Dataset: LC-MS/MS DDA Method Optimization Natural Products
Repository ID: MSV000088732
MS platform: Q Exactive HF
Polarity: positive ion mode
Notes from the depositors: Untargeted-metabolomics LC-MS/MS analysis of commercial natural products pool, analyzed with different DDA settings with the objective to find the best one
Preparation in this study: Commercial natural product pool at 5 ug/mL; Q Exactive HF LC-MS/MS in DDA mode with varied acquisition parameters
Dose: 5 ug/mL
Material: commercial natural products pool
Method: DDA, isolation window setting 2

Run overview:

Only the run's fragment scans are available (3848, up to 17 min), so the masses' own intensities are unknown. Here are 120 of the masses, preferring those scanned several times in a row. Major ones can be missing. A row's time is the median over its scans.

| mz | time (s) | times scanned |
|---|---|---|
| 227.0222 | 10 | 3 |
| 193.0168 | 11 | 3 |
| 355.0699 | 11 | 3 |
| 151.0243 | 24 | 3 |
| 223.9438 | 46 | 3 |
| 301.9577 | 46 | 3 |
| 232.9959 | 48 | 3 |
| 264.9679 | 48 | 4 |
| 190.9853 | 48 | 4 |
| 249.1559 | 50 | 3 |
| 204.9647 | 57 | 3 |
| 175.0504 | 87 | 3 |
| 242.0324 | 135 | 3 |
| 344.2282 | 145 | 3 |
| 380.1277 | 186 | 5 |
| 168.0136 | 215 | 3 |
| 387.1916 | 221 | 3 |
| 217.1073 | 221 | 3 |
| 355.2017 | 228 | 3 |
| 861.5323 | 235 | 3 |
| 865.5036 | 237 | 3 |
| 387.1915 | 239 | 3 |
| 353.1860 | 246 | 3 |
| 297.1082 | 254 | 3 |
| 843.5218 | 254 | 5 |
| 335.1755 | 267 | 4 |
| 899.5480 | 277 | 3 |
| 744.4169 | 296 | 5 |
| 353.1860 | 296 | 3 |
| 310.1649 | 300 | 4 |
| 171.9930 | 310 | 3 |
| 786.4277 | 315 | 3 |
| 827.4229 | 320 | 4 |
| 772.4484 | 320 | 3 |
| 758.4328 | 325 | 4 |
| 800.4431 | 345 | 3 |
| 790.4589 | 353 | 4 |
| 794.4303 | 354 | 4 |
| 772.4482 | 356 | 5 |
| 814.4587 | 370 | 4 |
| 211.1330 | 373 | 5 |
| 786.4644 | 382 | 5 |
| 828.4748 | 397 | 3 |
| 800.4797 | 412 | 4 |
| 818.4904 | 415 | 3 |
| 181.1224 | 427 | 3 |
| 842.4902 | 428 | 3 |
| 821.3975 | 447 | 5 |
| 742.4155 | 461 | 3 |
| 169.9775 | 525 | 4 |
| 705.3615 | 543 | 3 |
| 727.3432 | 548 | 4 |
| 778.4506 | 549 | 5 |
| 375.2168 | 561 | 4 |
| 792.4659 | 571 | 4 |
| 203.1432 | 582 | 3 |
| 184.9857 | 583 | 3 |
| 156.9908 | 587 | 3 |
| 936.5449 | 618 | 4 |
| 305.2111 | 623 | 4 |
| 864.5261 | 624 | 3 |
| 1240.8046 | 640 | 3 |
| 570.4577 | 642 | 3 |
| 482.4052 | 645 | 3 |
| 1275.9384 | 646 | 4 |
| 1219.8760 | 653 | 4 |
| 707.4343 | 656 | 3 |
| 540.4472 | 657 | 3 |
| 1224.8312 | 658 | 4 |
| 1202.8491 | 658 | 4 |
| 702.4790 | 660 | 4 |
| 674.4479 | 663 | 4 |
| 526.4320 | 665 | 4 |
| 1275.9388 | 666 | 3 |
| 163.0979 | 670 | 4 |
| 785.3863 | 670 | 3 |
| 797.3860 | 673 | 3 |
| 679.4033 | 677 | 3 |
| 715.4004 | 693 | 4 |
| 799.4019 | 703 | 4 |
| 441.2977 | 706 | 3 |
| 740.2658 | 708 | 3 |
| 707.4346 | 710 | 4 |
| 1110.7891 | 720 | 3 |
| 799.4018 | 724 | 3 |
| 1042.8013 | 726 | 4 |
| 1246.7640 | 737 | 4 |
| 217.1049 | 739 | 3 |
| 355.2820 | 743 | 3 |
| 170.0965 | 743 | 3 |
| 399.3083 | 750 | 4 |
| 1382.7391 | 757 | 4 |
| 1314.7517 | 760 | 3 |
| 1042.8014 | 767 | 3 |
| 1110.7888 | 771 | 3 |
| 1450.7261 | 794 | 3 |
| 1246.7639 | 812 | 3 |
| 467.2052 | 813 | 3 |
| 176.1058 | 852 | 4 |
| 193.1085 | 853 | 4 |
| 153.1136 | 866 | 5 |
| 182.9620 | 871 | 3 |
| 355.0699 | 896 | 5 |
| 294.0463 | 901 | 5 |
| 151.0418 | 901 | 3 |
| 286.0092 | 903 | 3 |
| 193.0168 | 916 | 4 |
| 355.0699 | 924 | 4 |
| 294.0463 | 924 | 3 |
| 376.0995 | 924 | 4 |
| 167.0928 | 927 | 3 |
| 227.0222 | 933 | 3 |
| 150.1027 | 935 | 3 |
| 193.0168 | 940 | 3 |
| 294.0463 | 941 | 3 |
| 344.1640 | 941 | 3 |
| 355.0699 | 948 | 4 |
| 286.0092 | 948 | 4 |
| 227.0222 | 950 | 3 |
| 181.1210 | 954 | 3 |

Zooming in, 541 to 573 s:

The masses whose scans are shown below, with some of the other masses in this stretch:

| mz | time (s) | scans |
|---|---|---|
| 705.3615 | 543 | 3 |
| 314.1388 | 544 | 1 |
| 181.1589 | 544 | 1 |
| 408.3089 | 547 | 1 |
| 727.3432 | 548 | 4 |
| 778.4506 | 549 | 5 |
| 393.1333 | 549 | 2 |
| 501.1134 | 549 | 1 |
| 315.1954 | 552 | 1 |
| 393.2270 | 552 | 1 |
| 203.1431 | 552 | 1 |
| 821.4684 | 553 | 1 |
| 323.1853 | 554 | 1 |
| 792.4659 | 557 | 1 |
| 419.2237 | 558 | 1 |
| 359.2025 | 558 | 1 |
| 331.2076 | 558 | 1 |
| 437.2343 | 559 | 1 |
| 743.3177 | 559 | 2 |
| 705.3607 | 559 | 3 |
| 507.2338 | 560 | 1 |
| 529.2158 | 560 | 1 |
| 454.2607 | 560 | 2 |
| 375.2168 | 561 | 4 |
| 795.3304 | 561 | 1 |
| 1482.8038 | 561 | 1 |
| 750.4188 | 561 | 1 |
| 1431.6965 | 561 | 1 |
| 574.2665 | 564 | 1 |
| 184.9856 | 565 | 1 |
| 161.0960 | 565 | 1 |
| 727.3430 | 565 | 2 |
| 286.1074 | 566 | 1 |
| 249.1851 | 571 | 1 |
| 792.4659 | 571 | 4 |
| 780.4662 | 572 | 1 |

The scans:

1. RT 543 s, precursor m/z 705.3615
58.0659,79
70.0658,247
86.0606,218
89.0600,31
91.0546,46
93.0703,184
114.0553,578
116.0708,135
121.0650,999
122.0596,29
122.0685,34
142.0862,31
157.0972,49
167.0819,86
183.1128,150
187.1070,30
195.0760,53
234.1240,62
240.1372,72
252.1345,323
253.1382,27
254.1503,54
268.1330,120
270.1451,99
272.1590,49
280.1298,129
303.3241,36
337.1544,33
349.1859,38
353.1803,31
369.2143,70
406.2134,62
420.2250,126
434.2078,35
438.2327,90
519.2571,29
Tentatively Antibiotic A-54556B, CC=CC=CC=CC(=O)NC(Cc1ccccc1)C(=O)NC1COC(=O)C2CCCN2C(=O)C(C)NC(=O)C(C)N(C)C(=O)C2CCCN2C1=O or a related isomer (C37H48N6O8, [M+H]+). Estimated probability 0.70.
Peaks:
  420.2250 C20H30N5O5+
  406.2134 C24H28N3O3+
  369.2143 C17H29N4O5+
  280.1298 C13H18N3O4+
  270.1451 C12H20N3O4+
  268.1330 C17H18NO2+
  254.1503 C12H20N3O3+
  252.1345 C12H18N3O3+
  234.1240 C12H16N3O2+
  195.0760 C9H11N2O3+
  183.1128 C9H15N2O2+
  167.0819 C8H11N2O2+
  157.0972 C7H13N2O2+
  121.0650 C8H9O+
  116.0708 C5H10NO2+
  114.0553 C5H8NO2+
  93.0703 C7H9+
  91.0546 C7H7+
  86.0606 C4H8NO+
  70.0658 C4H8N+
  58.0659 C3H8N+

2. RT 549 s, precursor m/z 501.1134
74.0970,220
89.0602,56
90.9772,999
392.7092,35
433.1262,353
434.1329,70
By mass alone: 89.0602 C4H9O2+, 74.0970 C4H12N+.

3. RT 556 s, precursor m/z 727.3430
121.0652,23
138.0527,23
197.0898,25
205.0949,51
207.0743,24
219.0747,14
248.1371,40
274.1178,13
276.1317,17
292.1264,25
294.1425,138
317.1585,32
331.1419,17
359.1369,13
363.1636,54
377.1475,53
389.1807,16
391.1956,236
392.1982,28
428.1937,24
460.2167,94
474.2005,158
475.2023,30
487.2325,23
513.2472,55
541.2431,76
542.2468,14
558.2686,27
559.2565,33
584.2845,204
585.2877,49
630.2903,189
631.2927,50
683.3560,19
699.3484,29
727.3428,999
This mass peaks at the same time as that of scan 1, and together they fit one molecule, C37H48N6O8, as [M+H]+ there and [M+Na]+ here. Tentatively Antibiotic A-54556B, CC=CC=CC=CC(=O)NC(Cc1ccccc1)C(=O)NC1COC(=O)C2CCCN2C(=O)C(C)NC(=O)C(C)N(C)C(=O)C2CCCN2C1=O or a related isomer (C37H48N6O8, [M+Na]+). Estimated probability 0.62. Class: Peptidomimetics.
Peaks:
  727.3428 C37H48N6NaO8+ precursor
  699.3484 C36H48N6NaO7+ (loss of CO)
  683.3560 C36H48N6NaO6+ (loss of CO2)
  630.2903 C32H41N5NaO7+ (loss of C5H7NO)
  584.2845 C31H39N5NaO5+ (loss of C6H9NO3)
  558.2686 C29H37N5NaO5+ (loss of C8H11NO3)
  541.2431 C29H34N4NaO5+ (loss of C8H14N2O3)
  460.2167 C20H31N5NaO6+
  428.1937 C21H26N5O5+
  391.1956 C17H28N4NaO5+
  389.1807 C17H26N4NaO5+
  377.1475 C20H22N2NaO4+
  359.1369 C20H20N2NaO3+
  331.1419 C19H20N2NaO2+
  294.1425 C12H21N3NaO4+
  276.1317 C12H19N3NaO3+
  248.1371 C11H19N3NaO2+
  219.0747 C9H12N2NaO3+
  207.0743 C8H12N2NaO3+
  205.0949 C9H14N2NaO2+
  197.0898 C7H14N2NaO3+
  138.0527 C5H9NNaO2+
  121.0652 C8H9O+

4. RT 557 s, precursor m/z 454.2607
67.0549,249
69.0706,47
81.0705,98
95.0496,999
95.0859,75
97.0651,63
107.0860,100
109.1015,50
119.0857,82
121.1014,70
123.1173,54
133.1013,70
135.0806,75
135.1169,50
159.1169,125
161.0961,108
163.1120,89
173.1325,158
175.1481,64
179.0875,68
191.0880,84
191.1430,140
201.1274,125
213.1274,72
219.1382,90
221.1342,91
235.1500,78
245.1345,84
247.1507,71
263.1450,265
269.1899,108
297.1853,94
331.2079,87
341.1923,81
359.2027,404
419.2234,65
By mass alone: 173.1325 C13H17+, 163.1120 C11H15O+, 159.1169 C12H15+, 135.1169 C10H15+, 135.0806 C9H11O+, 133.1013 C10H13+, 123.1173 C9H15+, 121.1014 C9H13+, 119.0857 C9H11+, 109.1015 C8H13+, 107.0860 C8H11+, 97.0651 C6H9O+, 95.0859 C7H11+, 95.0496 C6H7O+.

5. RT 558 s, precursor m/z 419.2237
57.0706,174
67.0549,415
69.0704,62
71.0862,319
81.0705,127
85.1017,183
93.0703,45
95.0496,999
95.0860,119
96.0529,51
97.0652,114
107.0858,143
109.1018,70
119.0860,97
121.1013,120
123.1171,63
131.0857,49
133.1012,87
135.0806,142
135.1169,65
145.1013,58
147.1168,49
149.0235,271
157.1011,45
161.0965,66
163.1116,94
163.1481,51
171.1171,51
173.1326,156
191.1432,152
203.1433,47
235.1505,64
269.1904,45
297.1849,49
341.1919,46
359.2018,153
Mass differences fit C2H4O2 to 359.2018. By mass alone: 173.1326 C13H17+, 171.1171 C13H15+, 163.1481 C12H19+, 163.1116 C11H15O+, 145.1013 C11H13+, 135.1169 C10H15+, 135.0806 C9H11O+, 133.1012 C10H13+, 123.1171 C9H15+, 121.1013 C9H13+, 119.0860 C9H11+, 109.1018 C8H13+, 107.0858 C8H11+, 97.0652 C6H9O+, 95.0860 C7H11+, 95.0496 C6H7O+, 85.1017 C6H13+, 81.0705 C6H9+, 69.0704 C5H9+.

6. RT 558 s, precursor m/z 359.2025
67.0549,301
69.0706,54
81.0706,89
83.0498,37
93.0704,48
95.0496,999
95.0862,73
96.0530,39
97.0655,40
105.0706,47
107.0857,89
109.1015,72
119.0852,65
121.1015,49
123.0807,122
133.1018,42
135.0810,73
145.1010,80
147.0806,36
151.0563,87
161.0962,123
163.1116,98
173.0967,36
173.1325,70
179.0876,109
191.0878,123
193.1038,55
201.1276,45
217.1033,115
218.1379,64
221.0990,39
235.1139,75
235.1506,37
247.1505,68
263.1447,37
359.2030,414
By mass alone: 173.1325 C13H17+, 163.1116 C11H15O+, 145.1010 C11H13+, 135.0810 C9H11O+, 123.0807 C8H11O+, 109.1015 C8H13+, 107.0857 C8H11+, 95.0496 C6H7O+.

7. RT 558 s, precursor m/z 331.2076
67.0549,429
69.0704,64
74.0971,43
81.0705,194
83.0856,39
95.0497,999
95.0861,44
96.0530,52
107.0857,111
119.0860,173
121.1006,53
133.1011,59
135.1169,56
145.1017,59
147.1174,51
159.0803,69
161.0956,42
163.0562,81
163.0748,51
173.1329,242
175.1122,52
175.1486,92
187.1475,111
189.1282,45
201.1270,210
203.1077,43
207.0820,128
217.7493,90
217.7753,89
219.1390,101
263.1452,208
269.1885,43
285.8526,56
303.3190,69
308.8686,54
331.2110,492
Mass differences fit C5H8 to 263.1452. By mass alone: 173.1329 C13H17+, 159.0803 C11H11O+, 147.1174 C11H15+, 145.1017 C11H13+, 135.1169 C10H15+, 133.1011 C10H13+, 119.0860 C9H11+, 107.0857 C8H11+, 95.0497 C6H7O+, 69.0704 C5H9+.

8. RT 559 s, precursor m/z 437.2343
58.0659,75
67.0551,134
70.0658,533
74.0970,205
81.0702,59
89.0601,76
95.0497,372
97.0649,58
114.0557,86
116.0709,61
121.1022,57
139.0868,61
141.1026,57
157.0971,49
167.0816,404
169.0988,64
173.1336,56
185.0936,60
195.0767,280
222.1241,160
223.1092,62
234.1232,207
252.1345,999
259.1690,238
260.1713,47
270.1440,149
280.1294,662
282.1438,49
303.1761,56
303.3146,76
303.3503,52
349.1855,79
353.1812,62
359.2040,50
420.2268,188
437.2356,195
By mass alone: 167.0816 C8H11N2O2+, 141.1026 C7H13N2O+, 139.0868 C7H11N2O+, 116.0709 C5H10NO2+, 97.0649 C6H9O+, 95.0497 C6H7O+, 89.0601 C4H9O2+, 81.0702 C6H9+.

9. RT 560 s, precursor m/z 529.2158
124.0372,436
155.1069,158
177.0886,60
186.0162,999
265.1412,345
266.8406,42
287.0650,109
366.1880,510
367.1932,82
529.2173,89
Tentatively Antimycin A4a, CCCCC1C(=O)OC(C)C(NC(=O)c2cccc(NC=O)c2O)C(=O)OC(C)C1OC(=O)C(C)C or a related isomer (C25H34N2O9, [M+Na]+). Estimated probability 0.52. Class: Benzene and substituted derivatives.
Peaks:
  529.2173 C25H34N2NaO9+ precursor
  287.0650 C12H12N2NaO5+
  265.1412 C13H22NaO4+
  186.0162 C8H5NNaO3+
  177.0886 C9H14NaO2+
  155.1069 C9H15O2+
  124.0372 C4H7NNaO2+
Structure candidates for C25H34N2O9 [M+Na]+, most likely first:
  Antimycin A4a, CCCCC1C(=O)OC(C)C(NC(=O)c2cccc(NC=O)c2O)C(=O)OC(C)C1OC(=O)C(C)C, p=19%
  Antimycin A4, CCCCC1C(=O)OC(C)C(NC(=O)c2cccc(NC=O)c2O)C(=O)OC(C)C1OC(=O)CCC, p=18%
  CCCCC1C(=O)OC(C)C(NC(=O)c2cccc(NC=O)c2O)C(=O)OCC1OC(=O)CC(C)C, p=3%
  not listed, p=60%

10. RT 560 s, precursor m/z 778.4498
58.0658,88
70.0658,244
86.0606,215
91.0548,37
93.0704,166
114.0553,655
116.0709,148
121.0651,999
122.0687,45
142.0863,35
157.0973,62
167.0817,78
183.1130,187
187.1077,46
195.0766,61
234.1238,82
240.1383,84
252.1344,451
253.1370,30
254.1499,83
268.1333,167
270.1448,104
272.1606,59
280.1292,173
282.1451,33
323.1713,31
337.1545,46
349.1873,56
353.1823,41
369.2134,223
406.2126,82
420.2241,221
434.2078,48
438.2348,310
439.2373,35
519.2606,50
By mass alone: 167.0817 C8H11N2O2+, 157.0973 C7H13N2O2+, 121.0651 C8H9O+, 116.0709 C5H10NO2+, 114.0553 C5H8NO2+, 93.0704 C7H9+, 86.0606 C4H8NO+.

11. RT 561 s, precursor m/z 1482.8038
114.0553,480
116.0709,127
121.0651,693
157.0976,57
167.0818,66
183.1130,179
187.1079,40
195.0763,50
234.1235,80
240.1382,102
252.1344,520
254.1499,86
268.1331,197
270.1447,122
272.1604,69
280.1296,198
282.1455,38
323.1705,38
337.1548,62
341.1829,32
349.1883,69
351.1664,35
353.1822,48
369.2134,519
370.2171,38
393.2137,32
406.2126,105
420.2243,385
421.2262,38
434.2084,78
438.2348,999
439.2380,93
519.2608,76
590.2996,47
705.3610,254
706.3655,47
By mass alone: 167.0818 C8H11N2O2+, 157.0976 C7H13N2O2+, 121.0651 C8H9O+, 116.0709 C5H10NO2+, 114.0553 C5H8NO2+.

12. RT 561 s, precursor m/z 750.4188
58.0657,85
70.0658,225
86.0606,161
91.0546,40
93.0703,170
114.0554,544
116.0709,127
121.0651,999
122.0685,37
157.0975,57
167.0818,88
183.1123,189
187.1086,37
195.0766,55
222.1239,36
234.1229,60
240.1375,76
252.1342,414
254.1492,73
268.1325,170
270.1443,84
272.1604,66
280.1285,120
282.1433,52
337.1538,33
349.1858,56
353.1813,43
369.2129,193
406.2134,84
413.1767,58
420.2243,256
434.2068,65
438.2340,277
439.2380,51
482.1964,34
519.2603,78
Ion formula probably C39H56N7O8+. Estimated probability 0.69.
Peaks:
  519.2603 C29H35N4O5+
  420.2243 C20H30N5O5+
  406.2134 C24H28N3O3+
  349.1858 C16H29O8+
  280.1285 C11H16N6O3+•
  272.1604 C12H22N3O4+
  268.1325 C15H16N4O+•
  252.1342 C12H18N3O3+
  195.0766 C9H11N2O3+
  183.1123 C9H15N2O2+
  167.0818 C8H11N2O2+
  157.0975 C7H13N2O2+
  121.0651 C8H9O+
  116.0709 C5H10NO2+
  114.0554 C5H8NO2+
  93.0703 C7H9+
  91.0546 C7H7+
  86.0606 C4H8NO+
  70.0658 C4H8N+
  58.0657 C3H8N+

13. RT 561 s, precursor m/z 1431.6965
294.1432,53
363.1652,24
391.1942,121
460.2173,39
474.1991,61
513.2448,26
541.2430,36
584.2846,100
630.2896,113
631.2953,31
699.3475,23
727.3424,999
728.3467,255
Ion formula probably C74H96N12NaO16+. Some main peaks are unassigned, so the spectrum may be mixed.

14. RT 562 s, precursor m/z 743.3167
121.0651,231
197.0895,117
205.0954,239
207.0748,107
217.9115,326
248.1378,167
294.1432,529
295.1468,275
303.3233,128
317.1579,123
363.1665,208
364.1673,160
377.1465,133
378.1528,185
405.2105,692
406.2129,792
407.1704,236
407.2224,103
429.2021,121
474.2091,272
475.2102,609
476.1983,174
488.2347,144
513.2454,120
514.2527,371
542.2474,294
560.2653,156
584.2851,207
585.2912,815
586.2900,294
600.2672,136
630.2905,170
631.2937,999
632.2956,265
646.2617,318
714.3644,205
Likely formula C37H48N6O8 ([M+K]+, ion C37H48KN6O8+). Another ion of the same compound would help confirm this. Estimated probability 0.71.
Peaks:
  631.2937 C36H42KN5O3+•
  600.2672 C27H41KN6O7+•
  585.2912 C30H41N4O8+ (loss of C7H7KN2)
  584.2851 C28H43KN5O6+ (loss of C9H5NO2)
  406.2129 C24H28N3O3+
  378.1528 C14H29KNO8+
  377.1465 C17H21N4O6+
  363.1665 C17H23N4O5+
  317.1579 C11H21N6O5+
  295.1468 C18H24KO+
  121.0651 C8H9O+

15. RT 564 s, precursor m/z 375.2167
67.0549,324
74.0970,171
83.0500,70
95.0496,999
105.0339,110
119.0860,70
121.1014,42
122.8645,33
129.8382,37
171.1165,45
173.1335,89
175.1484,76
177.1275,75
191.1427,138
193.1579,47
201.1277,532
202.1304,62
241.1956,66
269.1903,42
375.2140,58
Tentatively Forskolin, C=CC1(C)CC(=O)C2(O)C(C)(O1)C(OC(C)=O)C(O)C1C(C)(C)CCC(O)C12C or a related isomer (C22H34O7, [M+H-2H2O]+). Estimated probability 0.70.
Peaks:
  375.2140 C22H31O5+ precursor
  269.1903 C19H25O+ (loss of C3H6O4)
  241.1956 C18H25+ (loss of C4H6O5)
  201.1277 C14H17O+ (loss of C8H14O4)
  191.1427 C13H19O+ (loss of C9H12O4)
  177.1275 C12H17O+ (loss of C10H14O4)
  175.1484 C13H19+
  173.1335 C13H17+
  171.1165 C13H15+
  121.1014 C9H13+
  119.0860 C9H11+
  105.0339 C7H5O+
  95.0496 C6H7O+
  83.0500 C5H7O+
  67.0549 C5H7+
Structure candidates, most likely first:
  Forskolin, C=CC1(C)CC(=O)C2(O)C(C)(O1)C(OC(C)=O)C(O)C1C(C)(C)CCC(O)C12C as [M+H-2H2O]+, p=36%
  C=CC1(C)CC(=O)C2(O)C(C)(O1)C(OC(C)=O)C=C1C(C)(C)CCC(O)C12C as [M+H-H2O]+, p=14%
  Isoforskolin, C=CC1(C)CC(=O)C2(O)C(C)(O1)C(O)C(OC(C)=O)C1C(C)(C)CCC(O)C12C as [M+H-2H2O]+, p=11%
  not listed, p=39%

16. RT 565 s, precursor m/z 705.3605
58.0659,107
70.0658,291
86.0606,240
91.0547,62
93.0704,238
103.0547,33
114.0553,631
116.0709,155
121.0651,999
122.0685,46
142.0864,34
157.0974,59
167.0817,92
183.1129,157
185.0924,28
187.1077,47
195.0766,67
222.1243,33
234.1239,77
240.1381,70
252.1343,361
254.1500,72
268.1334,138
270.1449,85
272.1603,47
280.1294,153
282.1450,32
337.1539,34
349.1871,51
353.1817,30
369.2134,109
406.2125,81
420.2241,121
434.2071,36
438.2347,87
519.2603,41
Appears at about the same time as scan 14, and together they fit one molecule, C37H48N6O8, as [M+K]+ there and [M+H]+ here. Tentatively Antibiotic A-54556B, CC=CC=CC=CC(=O)NC(Cc1ccccc1)C(=O)NC1COC(=O)C2CCCN2C(=O)C(C)NC(=O)C(C)N(C)C(=O)C2CCCN2C1=O or a related isomer (C37H48N6O8, [M+H]+). Estimated probability 0.70.
Peaks:
  519.2603 C29H35N4O5+ (loss of C8H14N2O3)
  438.2347 C20H32N5O6+
  420.2241 C20H30N5O5+
  406.2125 C24H28N3O3+
  369.2134 C17H29N4O5+
  280.1294 C13H18N3O4+
  272.1603 C12H22N3O4+
  270.1449 C12H20N3O4+
  268.1334 C17H18NO2+
  254.1500 C12H20N3O3+
  252.1343 C12H18N3O3+
  240.1381 C16H18NO+
  234.1239 C12H16N3O2+
  195.0766 C9H11N2O3+
  187.1077 C8H15N2O3+
  183.1129 C9H15N2O2+
  167.0817 C8H11N2O2+
  157.0974 C7H13N2O2+
  121.0651 C8H9O+
  116.0709 C5H10NO2+
  114.0553 C5H8NO2+
  93.0704 C7H9+
  91.0547 C7H7+
  86.0606 C4H8NO+
  70.0658 C4H8N+
  58.0659 C3H8N+

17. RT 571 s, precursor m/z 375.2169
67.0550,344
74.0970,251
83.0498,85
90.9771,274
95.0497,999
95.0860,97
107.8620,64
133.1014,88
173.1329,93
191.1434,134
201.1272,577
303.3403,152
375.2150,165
Tentatively Forskolin, C=CC1(C)CC(=O)C2(O)C(C)(O1)C(OC(C)=O)C(O)C1C(C)(C)CCC(O)C12C or a related isomer (C22H34O7, [M+H-2H2O]+). Estimated probability 0.70. Class: Prenol lipids.
Peaks:
  375.2150 C22H31O5+ precursor
  201.1272 C14H17O+ (loss of C8H14O4)
  191.1434 C13H19O+ (loss of C9H12O4)
  173.1329 C13H17+
  133.1014 C10H13+
  95.0860 C7H11+
  95.0497 C6H7O+
  83.0498 C5H7O+
  67.0550 C5H7+
Structure candidates, most likely first:
  Forskolin, C=CC1(C)CC(=O)C2(O)C(C)(O1)C(OC(C)=O)C(O)C1C(C)(C)CCC(O)C12C as [M+H-2H2O]+, p=30%
  Isoforskolin, C=CC1(C)CC(=O)C2(O)C(C)(O1)C(O)C(OC(C)=O)C1C(C)(C)CCC(O)C12C as [M+H-2H2O]+, p=12%
  C=CC1(C)CC(=O)C2(O)C(C)(O1)C(OC(C)=O)C=C1C(C)(C)CCC(O)C12C as [M+H-H2O]+, p=9%
  not listed, p=49%

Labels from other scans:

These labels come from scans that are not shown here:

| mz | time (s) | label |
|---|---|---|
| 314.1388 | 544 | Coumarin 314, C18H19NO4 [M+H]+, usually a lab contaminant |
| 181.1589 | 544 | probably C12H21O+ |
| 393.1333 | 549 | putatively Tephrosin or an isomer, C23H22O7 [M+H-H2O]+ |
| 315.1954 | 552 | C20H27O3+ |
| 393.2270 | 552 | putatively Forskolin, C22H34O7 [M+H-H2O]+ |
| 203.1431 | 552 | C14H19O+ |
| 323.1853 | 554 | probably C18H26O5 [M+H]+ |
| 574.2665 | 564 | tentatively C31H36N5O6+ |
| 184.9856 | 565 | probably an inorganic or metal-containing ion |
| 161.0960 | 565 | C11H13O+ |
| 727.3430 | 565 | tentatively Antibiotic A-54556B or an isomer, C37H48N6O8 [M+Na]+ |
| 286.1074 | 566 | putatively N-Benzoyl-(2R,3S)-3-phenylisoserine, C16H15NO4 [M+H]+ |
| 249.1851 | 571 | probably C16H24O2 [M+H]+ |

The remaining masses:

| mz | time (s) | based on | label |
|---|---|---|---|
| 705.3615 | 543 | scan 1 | tentatively Antibiotic A-54556B or an isomer, C37H48N6O8 [M+H]+ |
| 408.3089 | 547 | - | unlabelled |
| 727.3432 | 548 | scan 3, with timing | probably [M+Na]+ of the molecule that gives 705.3615 (tentatively Antibiotic A-54556B or an isomer) |
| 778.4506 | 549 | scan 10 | unlabelled |
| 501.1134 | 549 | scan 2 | unlabelled |
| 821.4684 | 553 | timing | probably [2M+H]+ of the molecule that gives 393.2270 (putatively Forskolin) |
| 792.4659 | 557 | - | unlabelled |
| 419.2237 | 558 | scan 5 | unlabelled |
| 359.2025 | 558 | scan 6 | unlabelled |
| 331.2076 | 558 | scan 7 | unlabelled |
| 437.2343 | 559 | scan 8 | unlabelled |
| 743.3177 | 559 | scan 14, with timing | probably [M+K]+ of the molecule that gives 705.3607 (tentatively Antibiotic A-54556B or an isomer) |
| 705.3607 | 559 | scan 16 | tentatively Antibiotic A-54556B or an isomer, C37H48N6O8 [M+H]+ |
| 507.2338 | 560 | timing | probably [M+H]+ of the molecule that gives 529.2158 (tentatively Antimycin A4a or an isomer) |
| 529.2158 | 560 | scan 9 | tentatively Antimycin A4a or an isomer, C25H34N2O9 [M+Na]+ |
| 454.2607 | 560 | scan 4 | unlabelled |
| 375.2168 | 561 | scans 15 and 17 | tentatively Forskolin or an isomer, C22H34O7 [M+H-2H2O]+ |
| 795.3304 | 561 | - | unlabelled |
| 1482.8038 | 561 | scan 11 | unlabelled |
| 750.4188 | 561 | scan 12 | tentatively C39H56N7O8+ |
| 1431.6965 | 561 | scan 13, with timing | probably [2M+Na]+ of the molecule that gives 705.3607 (tentatively Antibiotic A-54556B or an isomer) |
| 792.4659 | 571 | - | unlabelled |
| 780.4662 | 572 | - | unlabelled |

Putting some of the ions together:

- At 543 s, 2 masses probably come from one molecule, tentatively Antibiotic A-54556B or an isomer (C37H48N6O8): 705.3615 [M+H]+ and 727.3432 [M+Na]+.
- At 552 s, 2 masses probably come from one molecule, putatively Forskolin (C22H34O7): 393.2270 [M+H-H2O]+ and 821.4684 [2M+H]+.
- At 559 s, 3 masses probably come from one molecule, tentatively Antibiotic A-54556B or an isomer (C37H48N6O8): 705.3607 [M+H]+, 743.3177 [M+K]+ and 1431.6965 [2M+Na]+.
- At 560 s, 2 masses probably come from one molecule, tentatively Antimycin A4a or an isomer (C25H34N2O9): 529.2158 [M+Na]+ and 507.2338 [M+H]+.